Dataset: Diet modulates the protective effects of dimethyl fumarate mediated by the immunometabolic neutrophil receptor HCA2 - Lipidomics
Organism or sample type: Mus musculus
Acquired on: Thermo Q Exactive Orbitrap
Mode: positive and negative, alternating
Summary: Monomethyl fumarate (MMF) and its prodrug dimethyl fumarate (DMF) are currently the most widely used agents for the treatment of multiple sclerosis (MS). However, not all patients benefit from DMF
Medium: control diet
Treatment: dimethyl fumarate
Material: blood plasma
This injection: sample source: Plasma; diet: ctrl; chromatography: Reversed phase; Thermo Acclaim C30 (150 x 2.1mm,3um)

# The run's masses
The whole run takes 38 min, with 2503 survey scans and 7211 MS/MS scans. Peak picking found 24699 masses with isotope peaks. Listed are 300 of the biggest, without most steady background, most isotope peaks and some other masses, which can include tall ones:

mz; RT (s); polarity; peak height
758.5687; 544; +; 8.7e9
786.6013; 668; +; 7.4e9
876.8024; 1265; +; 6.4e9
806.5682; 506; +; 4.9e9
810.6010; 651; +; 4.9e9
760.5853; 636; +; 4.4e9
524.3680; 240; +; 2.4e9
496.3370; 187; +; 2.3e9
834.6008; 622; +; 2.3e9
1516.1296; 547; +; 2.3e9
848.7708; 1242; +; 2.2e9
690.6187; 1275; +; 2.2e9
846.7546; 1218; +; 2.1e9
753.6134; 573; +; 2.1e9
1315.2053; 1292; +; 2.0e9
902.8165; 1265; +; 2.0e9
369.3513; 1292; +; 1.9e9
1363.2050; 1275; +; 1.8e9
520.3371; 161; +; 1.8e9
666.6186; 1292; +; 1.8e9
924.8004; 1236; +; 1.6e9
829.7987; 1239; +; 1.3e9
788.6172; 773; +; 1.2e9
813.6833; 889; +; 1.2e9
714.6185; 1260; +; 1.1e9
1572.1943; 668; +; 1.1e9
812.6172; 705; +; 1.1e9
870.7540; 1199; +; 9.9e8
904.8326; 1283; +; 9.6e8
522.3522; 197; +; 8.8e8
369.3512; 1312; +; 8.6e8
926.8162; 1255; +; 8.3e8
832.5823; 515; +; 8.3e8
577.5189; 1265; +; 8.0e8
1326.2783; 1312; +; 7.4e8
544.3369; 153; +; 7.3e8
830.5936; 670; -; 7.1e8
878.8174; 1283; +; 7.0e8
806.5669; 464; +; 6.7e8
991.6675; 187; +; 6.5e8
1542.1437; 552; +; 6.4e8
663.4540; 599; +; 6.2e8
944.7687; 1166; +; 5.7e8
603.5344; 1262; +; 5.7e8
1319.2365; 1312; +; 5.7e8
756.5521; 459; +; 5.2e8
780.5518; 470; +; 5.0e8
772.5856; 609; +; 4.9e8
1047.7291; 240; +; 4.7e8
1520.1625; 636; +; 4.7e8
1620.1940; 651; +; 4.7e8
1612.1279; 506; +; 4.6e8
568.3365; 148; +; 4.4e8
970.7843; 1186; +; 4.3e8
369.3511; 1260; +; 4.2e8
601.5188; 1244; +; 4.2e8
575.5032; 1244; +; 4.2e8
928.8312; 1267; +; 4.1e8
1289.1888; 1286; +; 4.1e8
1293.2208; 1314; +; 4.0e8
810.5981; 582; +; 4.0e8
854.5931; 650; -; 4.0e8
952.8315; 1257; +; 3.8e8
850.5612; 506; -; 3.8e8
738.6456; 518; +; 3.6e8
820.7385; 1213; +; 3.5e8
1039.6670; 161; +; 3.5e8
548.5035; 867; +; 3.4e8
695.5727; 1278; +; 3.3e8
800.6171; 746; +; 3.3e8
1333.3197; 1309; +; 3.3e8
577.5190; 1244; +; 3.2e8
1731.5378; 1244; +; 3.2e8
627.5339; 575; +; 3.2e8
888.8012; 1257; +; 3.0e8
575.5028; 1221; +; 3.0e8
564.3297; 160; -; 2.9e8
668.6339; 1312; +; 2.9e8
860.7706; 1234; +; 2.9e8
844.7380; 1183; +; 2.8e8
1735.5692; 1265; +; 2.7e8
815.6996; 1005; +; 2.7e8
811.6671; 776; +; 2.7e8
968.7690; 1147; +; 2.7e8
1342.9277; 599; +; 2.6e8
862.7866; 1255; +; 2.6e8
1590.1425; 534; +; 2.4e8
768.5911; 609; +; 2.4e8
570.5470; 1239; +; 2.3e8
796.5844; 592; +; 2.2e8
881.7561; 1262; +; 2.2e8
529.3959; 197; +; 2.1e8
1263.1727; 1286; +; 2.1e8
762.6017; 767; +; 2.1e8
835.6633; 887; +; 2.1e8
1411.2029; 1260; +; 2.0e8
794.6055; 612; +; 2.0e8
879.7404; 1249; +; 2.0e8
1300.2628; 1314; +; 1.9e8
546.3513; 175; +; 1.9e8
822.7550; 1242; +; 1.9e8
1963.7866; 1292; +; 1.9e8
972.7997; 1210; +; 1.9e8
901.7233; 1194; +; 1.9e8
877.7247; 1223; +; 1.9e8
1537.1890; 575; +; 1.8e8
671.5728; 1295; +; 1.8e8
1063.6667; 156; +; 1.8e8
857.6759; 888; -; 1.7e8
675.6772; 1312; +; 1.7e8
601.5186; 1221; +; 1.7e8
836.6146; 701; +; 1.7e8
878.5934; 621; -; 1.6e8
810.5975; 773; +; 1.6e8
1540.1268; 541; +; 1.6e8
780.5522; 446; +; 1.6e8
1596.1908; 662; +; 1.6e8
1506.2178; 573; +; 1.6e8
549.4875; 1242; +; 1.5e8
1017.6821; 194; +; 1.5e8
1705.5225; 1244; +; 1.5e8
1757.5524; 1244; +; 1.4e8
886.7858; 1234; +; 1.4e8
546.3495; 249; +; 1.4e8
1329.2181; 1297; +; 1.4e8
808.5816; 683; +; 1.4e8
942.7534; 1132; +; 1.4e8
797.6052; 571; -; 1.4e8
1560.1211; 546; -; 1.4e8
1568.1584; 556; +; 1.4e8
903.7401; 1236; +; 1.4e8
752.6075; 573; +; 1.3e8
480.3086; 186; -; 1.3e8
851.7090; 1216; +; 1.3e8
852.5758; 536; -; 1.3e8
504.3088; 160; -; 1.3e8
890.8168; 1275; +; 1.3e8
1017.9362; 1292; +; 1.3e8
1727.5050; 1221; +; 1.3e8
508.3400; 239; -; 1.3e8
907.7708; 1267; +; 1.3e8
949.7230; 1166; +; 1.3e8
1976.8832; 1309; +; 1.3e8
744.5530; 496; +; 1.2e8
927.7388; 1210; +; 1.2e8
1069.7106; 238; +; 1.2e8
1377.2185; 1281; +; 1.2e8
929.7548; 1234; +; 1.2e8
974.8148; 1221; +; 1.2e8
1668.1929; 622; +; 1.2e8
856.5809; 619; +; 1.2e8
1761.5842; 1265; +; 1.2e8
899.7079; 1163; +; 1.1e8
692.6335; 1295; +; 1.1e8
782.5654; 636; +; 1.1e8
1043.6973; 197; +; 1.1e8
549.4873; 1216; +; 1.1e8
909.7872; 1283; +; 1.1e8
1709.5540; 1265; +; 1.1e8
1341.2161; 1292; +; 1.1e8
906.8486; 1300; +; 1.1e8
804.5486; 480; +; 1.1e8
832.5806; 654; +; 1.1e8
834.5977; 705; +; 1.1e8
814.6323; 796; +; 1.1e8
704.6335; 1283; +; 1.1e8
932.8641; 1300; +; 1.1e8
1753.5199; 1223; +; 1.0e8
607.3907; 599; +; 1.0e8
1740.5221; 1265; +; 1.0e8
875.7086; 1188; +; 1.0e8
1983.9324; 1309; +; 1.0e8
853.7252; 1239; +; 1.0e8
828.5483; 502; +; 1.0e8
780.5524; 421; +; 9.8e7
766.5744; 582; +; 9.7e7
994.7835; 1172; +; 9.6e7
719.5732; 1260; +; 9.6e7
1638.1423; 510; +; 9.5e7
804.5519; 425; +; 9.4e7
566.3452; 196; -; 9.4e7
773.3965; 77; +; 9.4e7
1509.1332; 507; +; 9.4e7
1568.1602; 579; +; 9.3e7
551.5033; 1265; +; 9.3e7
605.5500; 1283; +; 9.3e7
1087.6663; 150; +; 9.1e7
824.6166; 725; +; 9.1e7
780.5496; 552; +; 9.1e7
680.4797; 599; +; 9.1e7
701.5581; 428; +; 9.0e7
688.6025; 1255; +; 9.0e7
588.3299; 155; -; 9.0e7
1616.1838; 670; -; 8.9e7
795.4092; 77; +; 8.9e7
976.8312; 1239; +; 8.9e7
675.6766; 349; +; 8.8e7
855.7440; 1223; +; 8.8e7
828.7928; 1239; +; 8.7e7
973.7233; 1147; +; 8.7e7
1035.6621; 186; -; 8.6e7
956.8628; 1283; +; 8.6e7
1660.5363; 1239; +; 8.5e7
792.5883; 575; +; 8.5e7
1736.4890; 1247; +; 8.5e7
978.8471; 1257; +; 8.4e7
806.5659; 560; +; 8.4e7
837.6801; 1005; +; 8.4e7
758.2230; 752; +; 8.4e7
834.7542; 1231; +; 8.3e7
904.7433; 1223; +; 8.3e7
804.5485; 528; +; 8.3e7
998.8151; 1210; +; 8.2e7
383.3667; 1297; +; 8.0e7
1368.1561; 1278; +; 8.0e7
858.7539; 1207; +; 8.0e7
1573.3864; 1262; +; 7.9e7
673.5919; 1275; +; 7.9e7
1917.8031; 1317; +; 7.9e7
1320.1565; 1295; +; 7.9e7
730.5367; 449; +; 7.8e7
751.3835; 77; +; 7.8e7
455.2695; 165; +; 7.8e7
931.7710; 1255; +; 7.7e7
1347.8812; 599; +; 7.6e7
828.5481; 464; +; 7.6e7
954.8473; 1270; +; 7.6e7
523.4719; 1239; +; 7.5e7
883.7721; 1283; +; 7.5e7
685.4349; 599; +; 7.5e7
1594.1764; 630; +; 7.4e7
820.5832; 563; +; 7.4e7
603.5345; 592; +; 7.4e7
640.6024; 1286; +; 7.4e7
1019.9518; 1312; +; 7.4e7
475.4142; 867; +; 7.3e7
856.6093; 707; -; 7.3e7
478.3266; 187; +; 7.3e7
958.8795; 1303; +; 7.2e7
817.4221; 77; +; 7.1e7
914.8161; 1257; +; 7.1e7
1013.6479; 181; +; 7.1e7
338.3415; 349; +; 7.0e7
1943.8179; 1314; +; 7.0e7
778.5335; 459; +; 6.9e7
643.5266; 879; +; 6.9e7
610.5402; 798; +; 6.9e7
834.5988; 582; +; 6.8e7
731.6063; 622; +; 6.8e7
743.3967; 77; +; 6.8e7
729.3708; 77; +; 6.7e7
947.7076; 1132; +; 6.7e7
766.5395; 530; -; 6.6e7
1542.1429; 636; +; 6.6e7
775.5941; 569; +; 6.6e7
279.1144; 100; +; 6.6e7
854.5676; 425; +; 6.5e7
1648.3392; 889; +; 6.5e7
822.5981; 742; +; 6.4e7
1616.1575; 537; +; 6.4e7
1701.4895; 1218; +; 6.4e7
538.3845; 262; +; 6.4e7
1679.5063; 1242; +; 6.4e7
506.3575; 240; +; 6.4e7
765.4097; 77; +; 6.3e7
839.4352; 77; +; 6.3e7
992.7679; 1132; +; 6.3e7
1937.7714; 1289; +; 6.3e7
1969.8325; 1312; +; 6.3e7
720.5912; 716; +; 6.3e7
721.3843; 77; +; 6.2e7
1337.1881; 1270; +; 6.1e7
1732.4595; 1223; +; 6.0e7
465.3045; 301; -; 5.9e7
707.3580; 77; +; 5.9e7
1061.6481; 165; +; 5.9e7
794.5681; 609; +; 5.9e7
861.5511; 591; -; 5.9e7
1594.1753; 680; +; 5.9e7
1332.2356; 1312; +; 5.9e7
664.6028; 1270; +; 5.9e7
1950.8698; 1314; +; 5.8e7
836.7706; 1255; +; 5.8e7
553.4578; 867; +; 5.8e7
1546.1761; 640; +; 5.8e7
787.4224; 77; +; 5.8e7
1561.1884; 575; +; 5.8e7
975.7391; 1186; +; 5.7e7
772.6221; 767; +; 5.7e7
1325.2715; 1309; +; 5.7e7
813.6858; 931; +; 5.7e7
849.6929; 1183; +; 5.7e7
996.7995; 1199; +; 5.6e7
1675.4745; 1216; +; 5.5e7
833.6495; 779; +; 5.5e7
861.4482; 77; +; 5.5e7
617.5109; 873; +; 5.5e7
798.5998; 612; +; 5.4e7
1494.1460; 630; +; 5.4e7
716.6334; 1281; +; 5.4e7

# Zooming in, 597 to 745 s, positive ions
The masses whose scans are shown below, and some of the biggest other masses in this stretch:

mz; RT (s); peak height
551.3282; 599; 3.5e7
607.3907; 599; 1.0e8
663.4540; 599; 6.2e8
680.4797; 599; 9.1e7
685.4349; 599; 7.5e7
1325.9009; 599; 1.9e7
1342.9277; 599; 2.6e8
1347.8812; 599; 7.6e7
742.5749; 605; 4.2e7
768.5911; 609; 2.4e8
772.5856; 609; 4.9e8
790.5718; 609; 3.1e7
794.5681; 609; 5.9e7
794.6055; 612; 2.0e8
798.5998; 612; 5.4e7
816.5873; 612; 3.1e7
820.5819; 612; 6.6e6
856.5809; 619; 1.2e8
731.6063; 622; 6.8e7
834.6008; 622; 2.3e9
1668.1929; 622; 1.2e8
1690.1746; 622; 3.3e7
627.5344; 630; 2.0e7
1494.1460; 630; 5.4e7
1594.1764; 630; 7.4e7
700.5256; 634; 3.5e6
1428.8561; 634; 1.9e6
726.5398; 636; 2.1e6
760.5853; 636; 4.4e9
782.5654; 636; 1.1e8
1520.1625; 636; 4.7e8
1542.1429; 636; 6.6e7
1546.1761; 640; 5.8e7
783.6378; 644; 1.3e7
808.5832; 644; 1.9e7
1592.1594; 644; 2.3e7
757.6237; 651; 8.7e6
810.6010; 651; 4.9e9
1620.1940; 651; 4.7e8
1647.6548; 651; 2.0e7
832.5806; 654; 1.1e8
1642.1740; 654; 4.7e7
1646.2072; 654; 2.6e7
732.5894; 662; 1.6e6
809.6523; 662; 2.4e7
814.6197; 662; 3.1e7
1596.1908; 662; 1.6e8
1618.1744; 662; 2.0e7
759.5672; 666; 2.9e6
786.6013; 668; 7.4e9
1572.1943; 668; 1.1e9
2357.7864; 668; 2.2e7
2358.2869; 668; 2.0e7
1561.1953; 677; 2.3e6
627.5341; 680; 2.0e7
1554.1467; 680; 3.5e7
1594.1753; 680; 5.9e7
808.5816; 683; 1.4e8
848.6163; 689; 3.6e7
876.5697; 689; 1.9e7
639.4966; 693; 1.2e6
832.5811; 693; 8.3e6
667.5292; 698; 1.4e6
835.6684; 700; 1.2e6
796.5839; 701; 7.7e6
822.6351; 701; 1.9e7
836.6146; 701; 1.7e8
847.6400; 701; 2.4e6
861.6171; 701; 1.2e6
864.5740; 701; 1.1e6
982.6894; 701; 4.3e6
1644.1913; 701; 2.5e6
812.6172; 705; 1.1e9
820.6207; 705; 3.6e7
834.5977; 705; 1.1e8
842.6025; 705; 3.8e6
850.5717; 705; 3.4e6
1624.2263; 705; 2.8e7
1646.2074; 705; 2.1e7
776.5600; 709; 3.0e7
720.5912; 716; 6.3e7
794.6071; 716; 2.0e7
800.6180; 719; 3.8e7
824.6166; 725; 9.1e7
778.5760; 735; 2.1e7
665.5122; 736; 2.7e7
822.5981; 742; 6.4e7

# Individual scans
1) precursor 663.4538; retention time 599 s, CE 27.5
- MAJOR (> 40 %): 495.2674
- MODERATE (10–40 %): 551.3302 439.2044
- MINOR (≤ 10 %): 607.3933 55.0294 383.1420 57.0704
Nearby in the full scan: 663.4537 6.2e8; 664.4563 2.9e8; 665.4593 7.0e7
[M+H]+, C42H63O4P, C(C)(C)(C)c1cc(C(C)(C)C)ccc1OP(=O)(Oc1ccc(C(C)(C)C)cc1C(C)(C)C)Oc1ccc(C(C)(C)C)cc1C(C)(C)C, Tris(2,4-di-tert-butylphenyl)phosphate [level 2].
Fragment ions: 383.1420: C22H24O4P+; 439.2044: C26H32O4P+; 495.2674: C30H40O4P+; 551.3302: C34H48O4P+; 607.3933: C38H56O4P+ (C4H8 lost)

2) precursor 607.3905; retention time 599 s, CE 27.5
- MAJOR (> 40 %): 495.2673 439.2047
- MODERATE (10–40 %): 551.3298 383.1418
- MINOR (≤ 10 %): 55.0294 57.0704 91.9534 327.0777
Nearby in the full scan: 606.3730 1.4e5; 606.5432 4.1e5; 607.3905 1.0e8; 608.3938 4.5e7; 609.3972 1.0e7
Likely formula C38H55O4P ([M+H]+, ion C38H56O4P+). Likely class: Organic phosphoric acids and derivatives.
Fragment ions: 383.1418: C22H24O4P+; 439.2047: C26H32O4P+; 495.2673: C30H40O4P+; 551.3298: C34H48O4P+ (C4H8 lost)
Structure candidates for C38H55O4P [M+H]+, most likely first: CC(C)(C)c1ccc(OP(=O)(Oc2ccc(C(C)(C)C)cc2C(C)(C)C)Oc2ccc(C(C)(C)C)cc2C(C)(C)C)cc1 (in silico), p=0.16; (2-tert-butylphenyl) bis(2,4-ditert-butylphenyl) phosphate, CC(C)(C)c1ccc(OP(=O)(Oc2ccccc2C(C)(C)C)Oc2ccc(C(C)(C)C)cc2C(C)(C)C)c(C(C)(C)C)c1, p=0.04; not listed, p=0.80

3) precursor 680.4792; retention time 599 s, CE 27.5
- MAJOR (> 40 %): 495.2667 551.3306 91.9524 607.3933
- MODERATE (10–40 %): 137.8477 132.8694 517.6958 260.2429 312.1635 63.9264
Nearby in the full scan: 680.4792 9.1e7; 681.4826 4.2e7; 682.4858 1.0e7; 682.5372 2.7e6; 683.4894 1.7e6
Comes out with scan 1, and the two masses fit one molecule, C42H63O4P, as [M+H]+ there and [M+NH4]+ here. [M+NH4]+ of C42H63O4P; a weak lead is Tris(2,4-di-tert-butylphenyl)phosphate, CC(C)(C)c1ccc(OP(=O)(Oc2ccc(C(C)(C)C)cc2C(C)(C)C)Oc2ccc(C(C)(C)C)cc2C(C)(C)C)c(C(C)(C)C)c1 or something close to it.
Fragment ions: 495.2667: C30H40O4P+; 551.3306: C34H48O4P+; 607.3933: C38H56O4P+ (C4H11N lost)
Structure candidates for C42H63O4P [M+NH4]+, most likely first: Tris(2,4-di-tert-butylphenyl)phosphate, CC(C)(C)c1ccc(OP(=O)(Oc2ccc(C(C)(C)C)cc2C(C)(C)C)Oc2ccc(C(C)(C)C)cc2C(C)(C)C)c(C(C)(C)C)c1, p=0.45; tris(3,5-ditert-butylphenyl) phosphate, CC(C)(C)c1cc(OP(=O)(Oc2cc(C(C)(C)C)cc(C(C)(C)C)c2)Oc2cc(C(C)(C)C)cc(C(C)(C)C)c2)cc(C(C)(C)C)c1, p=0.07; tris(3,4-ditert-butylphenyl) phosphate, CC(C)(C)c1ccc(OP(=O)(Oc2ccc(C(C)(C)C)c(C(C)(C)C)c2)Oc2ccc(C(C)(C)C)c(C(C)(C)C)c2)cc1C(C)(C)C, p=0.04; tris(2,5-ditert-butylphenyl) phosphate, CC(C)(C)c1ccc(C(C)(C)C)c(OP(=O)(Oc2cc(C(C)(C)C)ccc2C(C)(C)C)Oc2cc(C(C)(C)C)ccc2C(C)(C)C)c1, p=0.04; not listed, p=0.40

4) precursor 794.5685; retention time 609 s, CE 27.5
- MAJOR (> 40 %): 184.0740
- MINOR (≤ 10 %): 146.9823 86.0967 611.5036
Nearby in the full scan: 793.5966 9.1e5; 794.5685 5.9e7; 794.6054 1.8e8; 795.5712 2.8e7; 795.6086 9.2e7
Composition C43H82NNaO8P+; not identified further. Likely class: Glycerophospholipids. This ion alone may not settle the call.
Fragment ions: 86.0967: C5H12N+; 146.9823: C2H5NaO4P+

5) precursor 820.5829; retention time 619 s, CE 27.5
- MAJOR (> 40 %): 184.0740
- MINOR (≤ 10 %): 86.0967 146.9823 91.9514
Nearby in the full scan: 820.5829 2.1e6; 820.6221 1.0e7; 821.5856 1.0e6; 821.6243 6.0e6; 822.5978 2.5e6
Composition C45H84NNaO8P+; not identified further. Likely class: Glycerophospholipids. This ion alone may not settle the call.
Fragment ions: 86.0967: C5H12N+

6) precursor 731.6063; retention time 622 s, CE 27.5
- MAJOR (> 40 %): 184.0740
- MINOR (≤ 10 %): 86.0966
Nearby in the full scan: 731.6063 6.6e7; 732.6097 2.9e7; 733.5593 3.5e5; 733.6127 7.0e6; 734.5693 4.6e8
Composition C41H84N2O6P+; not identified further.
Fragment ions: 184.0740: C5H15NO4P+

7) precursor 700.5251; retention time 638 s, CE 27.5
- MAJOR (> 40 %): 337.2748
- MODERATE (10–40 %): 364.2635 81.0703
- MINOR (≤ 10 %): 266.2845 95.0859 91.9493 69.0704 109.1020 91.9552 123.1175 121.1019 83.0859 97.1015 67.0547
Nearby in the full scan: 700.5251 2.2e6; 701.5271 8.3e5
Composition C39H75NO7P+; not identified further. Likely class: Glycerophospholipids.
Fragment ions: 69.0704: C5H9+; 81.0703: C6H9+; 83.0859: C6H11+; 95.0859: C7H11+; 97.1015: C7H13+; 109.1020: C8H13+; 121.1019: C9H13+; 123.1175: C9H15+; 266.2845: C18H36N+; 337.2748: C21H37O3+

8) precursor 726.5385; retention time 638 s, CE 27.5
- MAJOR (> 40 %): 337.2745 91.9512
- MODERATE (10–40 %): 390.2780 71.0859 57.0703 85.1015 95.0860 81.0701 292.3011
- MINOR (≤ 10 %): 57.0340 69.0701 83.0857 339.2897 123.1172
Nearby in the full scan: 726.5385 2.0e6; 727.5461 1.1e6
Composition C41H77NO7P+; not identified further. Likely class: Glycerophospholipids.
Fragment ions: 57.0340: C3H5O+; 57.0703: C4H9+; 69.0701: C5H9+; 71.0859: C5H11+; 81.0701: C6H9+; 83.0857: C6H11+; 85.1015: C6H13+; 95.0860: C7H11+; 123.1172: C9H15+; 292.3011: C20H38N+; 337.2745: C21H37O3+; 339.2897: C21H39O3+

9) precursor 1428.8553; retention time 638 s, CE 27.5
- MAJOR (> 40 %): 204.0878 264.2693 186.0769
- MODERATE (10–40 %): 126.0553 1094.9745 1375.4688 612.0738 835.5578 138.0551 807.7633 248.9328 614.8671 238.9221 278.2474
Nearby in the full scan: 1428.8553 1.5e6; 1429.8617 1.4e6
Tentative composition C69H126N3O27+.
Fragment ions: 126.0553: C6H8NO2+; 138.0551: C7H8NO2+; 186.0769: C8H12NO4+; 204.0878: C8H14NO5+; 264.2693: C18H34N+; 278.2474: C18H32NO+
Structure candidates for C69H125N3O27 [M+H]+, most likely first: GM2 t18:0/20:1, CCCCCCCCC=CCCCCCCCCCC(=O)NC(COC1OC(CO)C(OC2OC(CO)C(OC3OC(CO)C(O)C(O)C3NC(C)=O)C(OC3(C(=O)O)CC(O)C(NC(C)=O)C(C(O)C(O)CO)O3)C2O)C(O)C1O)C(O)C(O)CCCCCCCCCCCCCC, p=0.13; CCCCCCCCCCCCCC=CC(O)C(COC1OC(CO)C(OC2OC(CO)C(OC3OC(CO)C(O)C(O)C3NC(C)=O)C(OC3(C(=O)O)CC(O)C(NC(=O)CO)C(C(O)C(O)CO)O3)C2O)C(O)C1O)NC(=O)CCCCCCCCCCCCCCCCCCC, p=0.07; not listed, p=0.80

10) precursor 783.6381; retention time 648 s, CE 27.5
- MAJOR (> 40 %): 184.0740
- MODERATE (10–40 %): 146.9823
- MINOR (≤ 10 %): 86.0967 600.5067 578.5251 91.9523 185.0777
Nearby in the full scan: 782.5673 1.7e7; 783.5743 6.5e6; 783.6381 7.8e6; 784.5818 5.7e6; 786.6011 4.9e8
Likely formula C45H87N2O6P ([M+H]+, ion C45H88N2O6P+). Likely class: Sphingolipids.
Fragment ions: 86.0967: C5H12N+; 184.0740: C5H15NO4P+

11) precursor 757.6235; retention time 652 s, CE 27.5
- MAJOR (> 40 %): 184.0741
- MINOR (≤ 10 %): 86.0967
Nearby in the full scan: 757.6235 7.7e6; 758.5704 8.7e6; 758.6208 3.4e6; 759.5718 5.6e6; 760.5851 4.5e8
[M+H]+ of SM 38:2;O2, C43H85N2O6P.
Fragment ions: 184.0741: C5H15NO4P+

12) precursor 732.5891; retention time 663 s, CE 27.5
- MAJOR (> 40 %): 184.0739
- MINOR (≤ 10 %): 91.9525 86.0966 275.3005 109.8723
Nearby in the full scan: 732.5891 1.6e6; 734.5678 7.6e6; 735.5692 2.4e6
ether phosphatidylcholine; PC O-33:1; C41H82NO7P; [M+H]+.
Fragment ions: 184.0739: C5H15NO4P+

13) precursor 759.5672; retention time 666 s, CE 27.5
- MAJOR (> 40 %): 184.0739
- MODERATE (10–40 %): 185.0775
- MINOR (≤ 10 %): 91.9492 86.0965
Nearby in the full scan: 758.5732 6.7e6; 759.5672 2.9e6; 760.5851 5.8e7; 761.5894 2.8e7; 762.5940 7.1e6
Probably PC 34:2, C42H80NO8P, as [M+H]+. What was isolated is the M+1 isotope of that ion.

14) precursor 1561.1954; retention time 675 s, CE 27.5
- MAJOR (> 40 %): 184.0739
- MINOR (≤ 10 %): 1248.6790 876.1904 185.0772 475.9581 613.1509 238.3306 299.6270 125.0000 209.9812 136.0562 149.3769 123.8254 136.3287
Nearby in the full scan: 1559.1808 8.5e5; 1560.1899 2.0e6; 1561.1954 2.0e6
Tentative composition C86H168N3O16P2+.
Fragment ions: 184.0739: C5H15NO4P+

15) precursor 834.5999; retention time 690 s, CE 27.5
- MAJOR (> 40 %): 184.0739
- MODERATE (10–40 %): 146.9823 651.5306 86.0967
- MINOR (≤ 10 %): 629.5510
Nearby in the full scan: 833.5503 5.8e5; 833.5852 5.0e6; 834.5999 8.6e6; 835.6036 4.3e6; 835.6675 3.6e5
[M+H]+ of PC 40:6, C48H84NO8P.
Fragment ions: 86.0967: C5H12N+; 184.0739: C5H15NO4P+

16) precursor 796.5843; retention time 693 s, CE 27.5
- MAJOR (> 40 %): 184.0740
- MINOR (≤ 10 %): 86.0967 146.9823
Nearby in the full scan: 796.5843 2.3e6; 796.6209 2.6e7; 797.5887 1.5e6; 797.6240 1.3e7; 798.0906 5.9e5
Likely formula C45H82NO8P ([M+H]+, ion C45H83NO8P+).
Fragment ions: 86.0967: C5H12N+; 184.0740: C5H15NO4P+

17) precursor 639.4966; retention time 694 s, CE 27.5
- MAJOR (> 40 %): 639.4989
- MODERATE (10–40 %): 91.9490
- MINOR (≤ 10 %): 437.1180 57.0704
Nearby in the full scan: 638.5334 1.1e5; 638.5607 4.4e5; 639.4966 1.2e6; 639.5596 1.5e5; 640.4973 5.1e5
Tentative composition C41H67O5+.

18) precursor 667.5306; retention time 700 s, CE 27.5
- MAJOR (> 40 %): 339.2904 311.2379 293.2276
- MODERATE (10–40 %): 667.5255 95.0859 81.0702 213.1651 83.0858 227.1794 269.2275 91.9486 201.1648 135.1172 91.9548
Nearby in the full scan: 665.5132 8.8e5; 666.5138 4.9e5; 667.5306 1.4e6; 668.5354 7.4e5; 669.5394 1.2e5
Likely formula C43H70O5 ([M+H]+, ion C43H71O5+).
Fragment ions: 81.0702: C6H9+; 83.0858: C6H11+; 95.0859: C7H11+; 135.1172: C10H15+; 201.1648: C15H21+; 213.1651: C16H21+; 227.1794: C17H23+; 269.2275: C20H29+; 293.2276: C22H29+; 311.2379: C22H31O+; 339.2904: C21H39O3+; 667.5255: C43H71O5+ (precursor)

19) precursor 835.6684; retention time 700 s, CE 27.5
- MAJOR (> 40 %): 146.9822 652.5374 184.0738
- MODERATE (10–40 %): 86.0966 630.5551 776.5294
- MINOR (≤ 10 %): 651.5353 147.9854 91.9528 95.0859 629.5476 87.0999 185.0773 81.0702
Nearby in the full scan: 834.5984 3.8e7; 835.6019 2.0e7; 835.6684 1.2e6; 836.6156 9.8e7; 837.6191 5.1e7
Tentative composition C49H92N2O6P+. The spectrum may be mixed.

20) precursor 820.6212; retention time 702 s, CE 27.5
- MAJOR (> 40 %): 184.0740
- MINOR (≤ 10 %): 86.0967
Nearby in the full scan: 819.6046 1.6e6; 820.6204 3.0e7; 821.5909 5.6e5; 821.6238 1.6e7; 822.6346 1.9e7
Likely formula C48H86NO7P ([M+H]+, ion C48H87NO7P+). Likely class: Glycerophospholipids.
Fragment ions: 184.0740: C5H15NO4P+

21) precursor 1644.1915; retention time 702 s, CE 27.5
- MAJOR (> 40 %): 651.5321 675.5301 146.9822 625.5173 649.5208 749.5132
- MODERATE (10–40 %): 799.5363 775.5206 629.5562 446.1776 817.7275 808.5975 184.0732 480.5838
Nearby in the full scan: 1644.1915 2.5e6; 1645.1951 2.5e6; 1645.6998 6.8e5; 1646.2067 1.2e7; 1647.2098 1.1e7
Tentative composition C94H169N2O16P2+. This ion alone may not settle the call. Much of the strong signal is not assigned to this ion.

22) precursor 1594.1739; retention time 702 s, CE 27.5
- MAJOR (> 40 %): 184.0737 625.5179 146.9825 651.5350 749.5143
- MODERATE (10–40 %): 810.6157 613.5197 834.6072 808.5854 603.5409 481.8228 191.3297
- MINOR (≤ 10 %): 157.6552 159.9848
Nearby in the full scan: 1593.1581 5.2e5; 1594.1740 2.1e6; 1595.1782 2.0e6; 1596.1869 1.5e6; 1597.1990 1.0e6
Tentative composition C88H168N2NaO16P2+. This ion alone may not settle the call. Much of the strong signal is not assigned to this ion.

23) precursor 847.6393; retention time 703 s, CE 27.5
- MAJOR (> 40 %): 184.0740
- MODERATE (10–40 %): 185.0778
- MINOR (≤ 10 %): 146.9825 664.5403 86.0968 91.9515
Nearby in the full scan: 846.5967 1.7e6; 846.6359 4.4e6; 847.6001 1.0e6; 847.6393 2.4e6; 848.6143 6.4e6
Probably PC O-42:7, C50H88NO7P, as [M+H]+. What was isolated is the M+1 isotope of that ion.

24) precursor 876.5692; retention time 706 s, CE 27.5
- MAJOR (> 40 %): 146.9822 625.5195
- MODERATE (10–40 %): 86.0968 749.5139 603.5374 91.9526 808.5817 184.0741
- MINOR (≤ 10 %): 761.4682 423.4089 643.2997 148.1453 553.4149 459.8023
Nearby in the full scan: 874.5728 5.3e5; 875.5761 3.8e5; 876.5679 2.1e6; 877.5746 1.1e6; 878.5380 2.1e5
Low-mass fragments fit 148.1453 C6H18N3O+, 86.0968 C5H12N+. No formula scored well. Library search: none.

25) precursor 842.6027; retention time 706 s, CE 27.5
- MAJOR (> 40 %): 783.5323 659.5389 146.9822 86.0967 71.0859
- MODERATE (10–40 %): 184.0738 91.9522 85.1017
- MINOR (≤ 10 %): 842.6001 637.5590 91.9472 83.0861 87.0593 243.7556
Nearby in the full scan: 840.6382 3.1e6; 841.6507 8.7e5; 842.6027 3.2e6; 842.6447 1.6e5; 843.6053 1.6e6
Comes out with scan 20, and the two masses fit one molecule, C48H86NO7P, as [M+H]+ there and [M+Na]+ here. So this ion is probably C48H86NNaO7P+.
Fragment ions: 71.0859: C5H11+; 83.0861: C6H11+; 85.1017: C6H13+; 86.0967: C5H12N+; 146.9822: C2H5NaO4P+; 783.5323: C45H77NaO7P+ (C3H9N lost); 842.6001: C48H86NNaO7P+ (precursor)

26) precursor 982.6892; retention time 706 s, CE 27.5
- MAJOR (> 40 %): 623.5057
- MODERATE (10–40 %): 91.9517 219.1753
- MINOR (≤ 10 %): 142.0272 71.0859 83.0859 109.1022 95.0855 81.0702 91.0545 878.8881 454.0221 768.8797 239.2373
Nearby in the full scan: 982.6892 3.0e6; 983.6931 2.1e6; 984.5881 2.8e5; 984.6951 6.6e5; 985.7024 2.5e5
Low-mass fragments fit 109.1022 C8H13+, 83.0859 C6H11+, 71.0859 C5H11+. No formula scored well. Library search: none.

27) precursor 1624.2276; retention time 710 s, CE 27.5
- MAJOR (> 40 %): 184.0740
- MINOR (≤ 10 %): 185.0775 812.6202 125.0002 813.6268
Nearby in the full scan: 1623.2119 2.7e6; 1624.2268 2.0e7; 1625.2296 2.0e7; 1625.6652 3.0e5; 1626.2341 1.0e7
[2M+H]+ of PC 38:3, C46H86NO8P. This ion alone may not settle the call.
Fragment ions: 184.0740: C5H15NO4P+

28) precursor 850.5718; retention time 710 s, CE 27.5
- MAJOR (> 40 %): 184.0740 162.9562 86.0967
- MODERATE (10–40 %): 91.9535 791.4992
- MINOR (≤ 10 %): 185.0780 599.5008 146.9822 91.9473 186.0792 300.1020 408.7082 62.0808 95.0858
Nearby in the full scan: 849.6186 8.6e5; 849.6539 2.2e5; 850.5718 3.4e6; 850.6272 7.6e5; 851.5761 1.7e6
Appears at about the same time as scan 27, and the two masses fit one molecule, C46H86NO8P, as [2M+H]+ there and [M+K]+ here. Probably PC 38:3, C46H86NO8P, as [M+K]+. This ion alone may not settle the call.
Fragment ions: 86.0967: C5H12N+; 162.9562: C2H5KO4P+; 791.4992: C43H77KO8P+ (C3H9N lost)

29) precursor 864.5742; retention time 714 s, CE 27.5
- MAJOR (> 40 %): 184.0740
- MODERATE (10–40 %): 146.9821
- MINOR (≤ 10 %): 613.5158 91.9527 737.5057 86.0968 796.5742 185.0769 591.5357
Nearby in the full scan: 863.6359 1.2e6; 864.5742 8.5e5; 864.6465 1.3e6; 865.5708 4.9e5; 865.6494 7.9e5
Tentative composition C46H84NNaO10P+. This ion alone may not settle the call. The spectrum may be mixed.
Fragment ions: 86.0968: C5H12N+; 146.9821: C2H5NaO4P+

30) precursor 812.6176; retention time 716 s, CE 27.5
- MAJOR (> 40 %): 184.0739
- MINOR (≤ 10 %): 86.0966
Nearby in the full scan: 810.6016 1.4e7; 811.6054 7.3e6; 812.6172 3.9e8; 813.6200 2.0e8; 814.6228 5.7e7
Elutes with scan 27, and together they fit one molecule, C46H86NO8P, as [2M+H]+ there and [M+H]+ here. [M+H]+ of PC 38:3, C46H86NO8P.
Fragment ions: 184.0739: C5H15NO4P+

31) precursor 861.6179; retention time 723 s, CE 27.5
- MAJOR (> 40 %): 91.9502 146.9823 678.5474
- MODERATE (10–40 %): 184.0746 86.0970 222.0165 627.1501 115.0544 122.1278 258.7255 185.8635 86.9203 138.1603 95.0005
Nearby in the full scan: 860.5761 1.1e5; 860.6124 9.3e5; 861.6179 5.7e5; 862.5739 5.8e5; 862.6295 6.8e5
Low-mass fragments fit 115.0544 C9H7+, 86.0970 C5H12N+. No formula scored well. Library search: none.

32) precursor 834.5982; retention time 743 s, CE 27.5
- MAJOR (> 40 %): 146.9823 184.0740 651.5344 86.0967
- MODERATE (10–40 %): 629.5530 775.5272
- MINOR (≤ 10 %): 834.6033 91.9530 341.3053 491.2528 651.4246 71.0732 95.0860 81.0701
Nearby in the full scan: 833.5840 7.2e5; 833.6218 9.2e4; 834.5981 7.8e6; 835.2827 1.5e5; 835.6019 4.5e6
This mass peaks at the same time as that of scan 27, and the two masses fit one molecule, C46H86NO8P, as [2M+H]+ there and [M+Na]+ here. That would make the ion C46H86NNaO8P+.
Fragment ions: 86.0967: C5H12N+; 146.9823: C2H5NaO4P+; 341.3053: C21H41O3+; 491.2528: C25H41NaO6P+; 775.5272: C43H77NaO8P+ (C3H9N lost); 834.6033: C46H86NNaO8P+ (precursor)

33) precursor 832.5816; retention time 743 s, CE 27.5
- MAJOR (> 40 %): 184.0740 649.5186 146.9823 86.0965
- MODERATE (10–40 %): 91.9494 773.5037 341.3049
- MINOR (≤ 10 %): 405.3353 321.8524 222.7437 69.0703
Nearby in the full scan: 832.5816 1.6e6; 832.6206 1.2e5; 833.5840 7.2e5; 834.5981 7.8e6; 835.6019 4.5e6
Composition C46H84NNaO8P+; not identified further. Likely class: Glycerophospholipids.
Fragment ions: 69.0703: C5H9+; 86.0965: C5H12N+; 146.9823: C2H5NaO4P+; 341.3049: C21H41O3+

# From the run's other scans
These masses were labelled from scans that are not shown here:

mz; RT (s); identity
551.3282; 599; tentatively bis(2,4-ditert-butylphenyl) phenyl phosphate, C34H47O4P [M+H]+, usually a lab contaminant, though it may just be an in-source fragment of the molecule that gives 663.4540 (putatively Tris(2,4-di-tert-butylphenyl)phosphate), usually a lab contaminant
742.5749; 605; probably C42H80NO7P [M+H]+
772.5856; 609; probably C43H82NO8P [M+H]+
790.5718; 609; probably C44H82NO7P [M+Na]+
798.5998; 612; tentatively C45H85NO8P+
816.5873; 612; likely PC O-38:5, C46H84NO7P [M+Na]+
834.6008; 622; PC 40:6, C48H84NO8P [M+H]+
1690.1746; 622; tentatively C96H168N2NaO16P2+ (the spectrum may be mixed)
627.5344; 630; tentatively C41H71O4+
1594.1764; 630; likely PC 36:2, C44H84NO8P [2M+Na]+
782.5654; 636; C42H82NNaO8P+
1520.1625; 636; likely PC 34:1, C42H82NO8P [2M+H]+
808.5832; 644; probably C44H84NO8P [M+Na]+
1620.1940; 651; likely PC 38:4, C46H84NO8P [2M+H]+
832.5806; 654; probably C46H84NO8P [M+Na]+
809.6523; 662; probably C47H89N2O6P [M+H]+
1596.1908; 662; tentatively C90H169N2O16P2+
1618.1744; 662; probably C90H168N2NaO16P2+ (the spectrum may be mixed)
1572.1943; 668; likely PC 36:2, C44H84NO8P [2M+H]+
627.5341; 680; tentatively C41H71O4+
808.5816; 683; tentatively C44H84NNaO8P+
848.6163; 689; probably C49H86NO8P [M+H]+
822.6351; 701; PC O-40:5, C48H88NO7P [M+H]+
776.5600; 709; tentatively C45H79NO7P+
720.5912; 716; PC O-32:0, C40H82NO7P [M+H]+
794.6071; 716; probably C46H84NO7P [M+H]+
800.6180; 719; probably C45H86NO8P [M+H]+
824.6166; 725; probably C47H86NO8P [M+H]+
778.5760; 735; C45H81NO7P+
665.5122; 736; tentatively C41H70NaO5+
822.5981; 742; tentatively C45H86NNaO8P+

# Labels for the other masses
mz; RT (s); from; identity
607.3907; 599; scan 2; probably C38H55O4P [M+H]+
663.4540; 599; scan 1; putatively Tris(2,4-di-tert-butylphenyl)phosphate, C42H63O4P [M+H]+, usually a lab contaminant
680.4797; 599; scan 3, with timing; probably [M+NH4]+ of the molecule that gives 663.4540 (putatively Tris(2,4-di-tert-butylphenyl)phosphate), usually a lab contaminant
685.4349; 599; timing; probably [M+Na]+ of the molecule that gives 663.4540 (putatively Tris(2,4-di-tert-butylphenyl)phosphate), usually a lab contaminant
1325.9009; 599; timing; probably [2M+H]+ of the molecule that gives 663.4540 (putatively Tris(2,4-di-tert-butylphenyl)phosphate), usually a lab contaminant
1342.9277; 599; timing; probably [2M+NH4]+ of the molecule that gives 663.4540 (putatively Tris(2,4-di-tert-butylphenyl)phosphate), usually a lab contaminant
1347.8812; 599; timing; probably [2M+Na]+ of the molecule that gives 663.4540 (putatively Tris(2,4-di-tert-butylphenyl)phosphate), usually a lab contaminant
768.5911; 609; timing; probably [M+H]+ of the molecule that gives 790.5718 (C44H82NO7P)
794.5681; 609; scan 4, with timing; probably [M+Na]+ of the molecule that gives 772.5856 (C43H82NO8P)
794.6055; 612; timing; probably [M+H]+ of the molecule that gives 816.5873 (likely PC O-38:5)
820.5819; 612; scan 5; probably C45H84NNaO8P+
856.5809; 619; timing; probably [M+Na]+ of the molecule that gives 834.6008 (PC 40:6)
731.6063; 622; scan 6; C41H84N2O6P+
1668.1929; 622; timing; probably [2M+H]+ of the molecule that gives 834.6008 (PC 40:6)
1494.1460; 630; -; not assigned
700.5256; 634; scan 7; C39H75NO7P+
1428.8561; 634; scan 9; tentatively C69H126N3O27+
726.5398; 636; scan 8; C41H77NO7P+
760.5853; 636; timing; probably [M+H]+ of the molecule that gives 1520.1625 (likely PC 34:1)
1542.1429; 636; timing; probably [2M+Na]+ of the molecule that gives 1520.1625 (likely PC 34:1)
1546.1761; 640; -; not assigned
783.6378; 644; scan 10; probably C45H87N2O6P [M+H]+
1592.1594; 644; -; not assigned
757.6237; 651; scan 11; SM 38:2;O2, C43H85N2O6P [M+H]+
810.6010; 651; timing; probably [M+H]+ of the molecule that gives 1620.1940 (likely PC 38:4)
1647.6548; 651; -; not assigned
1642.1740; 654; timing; probably [2M+Na]+ of the molecule that gives 1620.1940 (likely PC 38:4)
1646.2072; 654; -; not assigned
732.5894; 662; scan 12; PC O-33:1, C41H82NO7P [M+H]+
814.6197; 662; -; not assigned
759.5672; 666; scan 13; perhaps an isotope peak of C42H81NO8P+
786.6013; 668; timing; probably [M+H]+ of the molecule that gives 1572.1943 (likely PC 36:2)
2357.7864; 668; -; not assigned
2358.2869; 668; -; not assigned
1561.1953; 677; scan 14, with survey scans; probably an isotope peak of 1560.1951, and not the ion that its scan alone suggests
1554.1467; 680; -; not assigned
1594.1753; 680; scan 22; tentatively C88H168N2NaO16P2+ (the spectrum may be mixed)
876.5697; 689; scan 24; not assigned
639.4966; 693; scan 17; tentatively C41H67O5+
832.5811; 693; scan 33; C46H84NNaO8P+
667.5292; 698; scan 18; probably C43H70O5 [M+H]+
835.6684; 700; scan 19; tentatively C49H92N2O6P+ (the spectrum may be mixed)
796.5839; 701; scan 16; probably C45H82NO8P [M+H]+
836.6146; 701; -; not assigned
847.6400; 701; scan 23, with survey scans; probably an isotope peak of 846.6366
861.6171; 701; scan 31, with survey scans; probably an isotope peak of 858.5980
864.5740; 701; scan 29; tentatively C46H84NNaO10P+ (the spectrum may be mixed)
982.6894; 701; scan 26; not assigned
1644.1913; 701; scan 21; tentatively C94H169N2O16P2+ (the spectrum may be mixed)
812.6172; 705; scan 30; PC 38:3, C46H86NO8P [M+H]+
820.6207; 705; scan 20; probably C48H86NO7P [M+H]+
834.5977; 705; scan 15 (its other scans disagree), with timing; PC 40:6, C48H84NO8P [M+H]+, though it may just be [M+Na]+ of the molecule that gives 812.6172 (PC 38:3)
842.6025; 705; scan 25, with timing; probably [M+Na]+ of the molecule that gives 820.6207 (C48H86NO7P)
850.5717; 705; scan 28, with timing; probably [M+K]+ of the molecule that gives 812.6172 (PC 38:3)
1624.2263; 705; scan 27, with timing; probably [2M+H]+ of the molecule that gives 812.6172 (PC 38:3)
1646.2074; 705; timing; probably [2M+Na]+ of the molecule that gives 812.6172 (PC 38:3)

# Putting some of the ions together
- At 599 s, 6 masses probably come from one molecule, putatively Tris(2,4-di-tert-butylphenyl)phosphate (C42H63O4P), usually a lab contaminant: 663.4540 [M+H]+, 685.4349 [M+Na]+, 680.4797 [M+NH4]+, 1325.9009 [2M+H]+, 1347.8812 [2M+Na]+ and 1342.9277 [2M+NH4]+.
- At 609 s, 2 masses probably come from one molecule, C43H82NO8P: 772.5856 [M+H]+ and 794.5681 [M+Na]+.
- At 609 s, 2 masses probably come from one molecule, C44H82NO7P: 790.5718 [M+Na]+ and 768.5911 [M+H]+.
- At 612 s, 2 masses probably come from one molecule, likely PC O-38:5 (C46H84NO7P): 816.5873 [M+Na]+ and 794.6055 [M+H]+.
- At 622 s, 3 masses probably come from one molecule, PC 40:6 (C48H84NO8P): 834.6008 [M+H]+, 856.5809 [M+Na]+ and 1668.1929 [2M+H]+.
- At 636 s, 3 masses probably come from one molecule, likely PC 34:1 (C42H82NO8P): 1520.1625 [2M+H]+, 760.5853 [M+H]+ and 1542.1429 [2M+Na]+.
- At 651 s, 3 masses probably come from one molecule, likely PC 38:4 (C46H84NO8P): 1620.1940 [2M+H]+, 810.6010 [M+H]+ and 1642.1740 [2M+Na]+.
- At 668 s, 2 masses probably come from one molecule, likely PC 36:2 (C44H84NO8P): 1572.1943 [2M+H]+ and 786.6013 [M+H]+.
- At 705 s, 4 masses probably come from one molecule, PC 38:3 (C46H86NO8P): 812.6172 [M+H]+, 850.5717 [M+K]+, 1624.2263 [2M+H]+ and 1646.2074 [2M+Na]+.
- At 705 s, 2 masses probably come from one molecule, C48H86NO7P: 820.6207 [M+H]+ and 842.6025 [M+Na]+.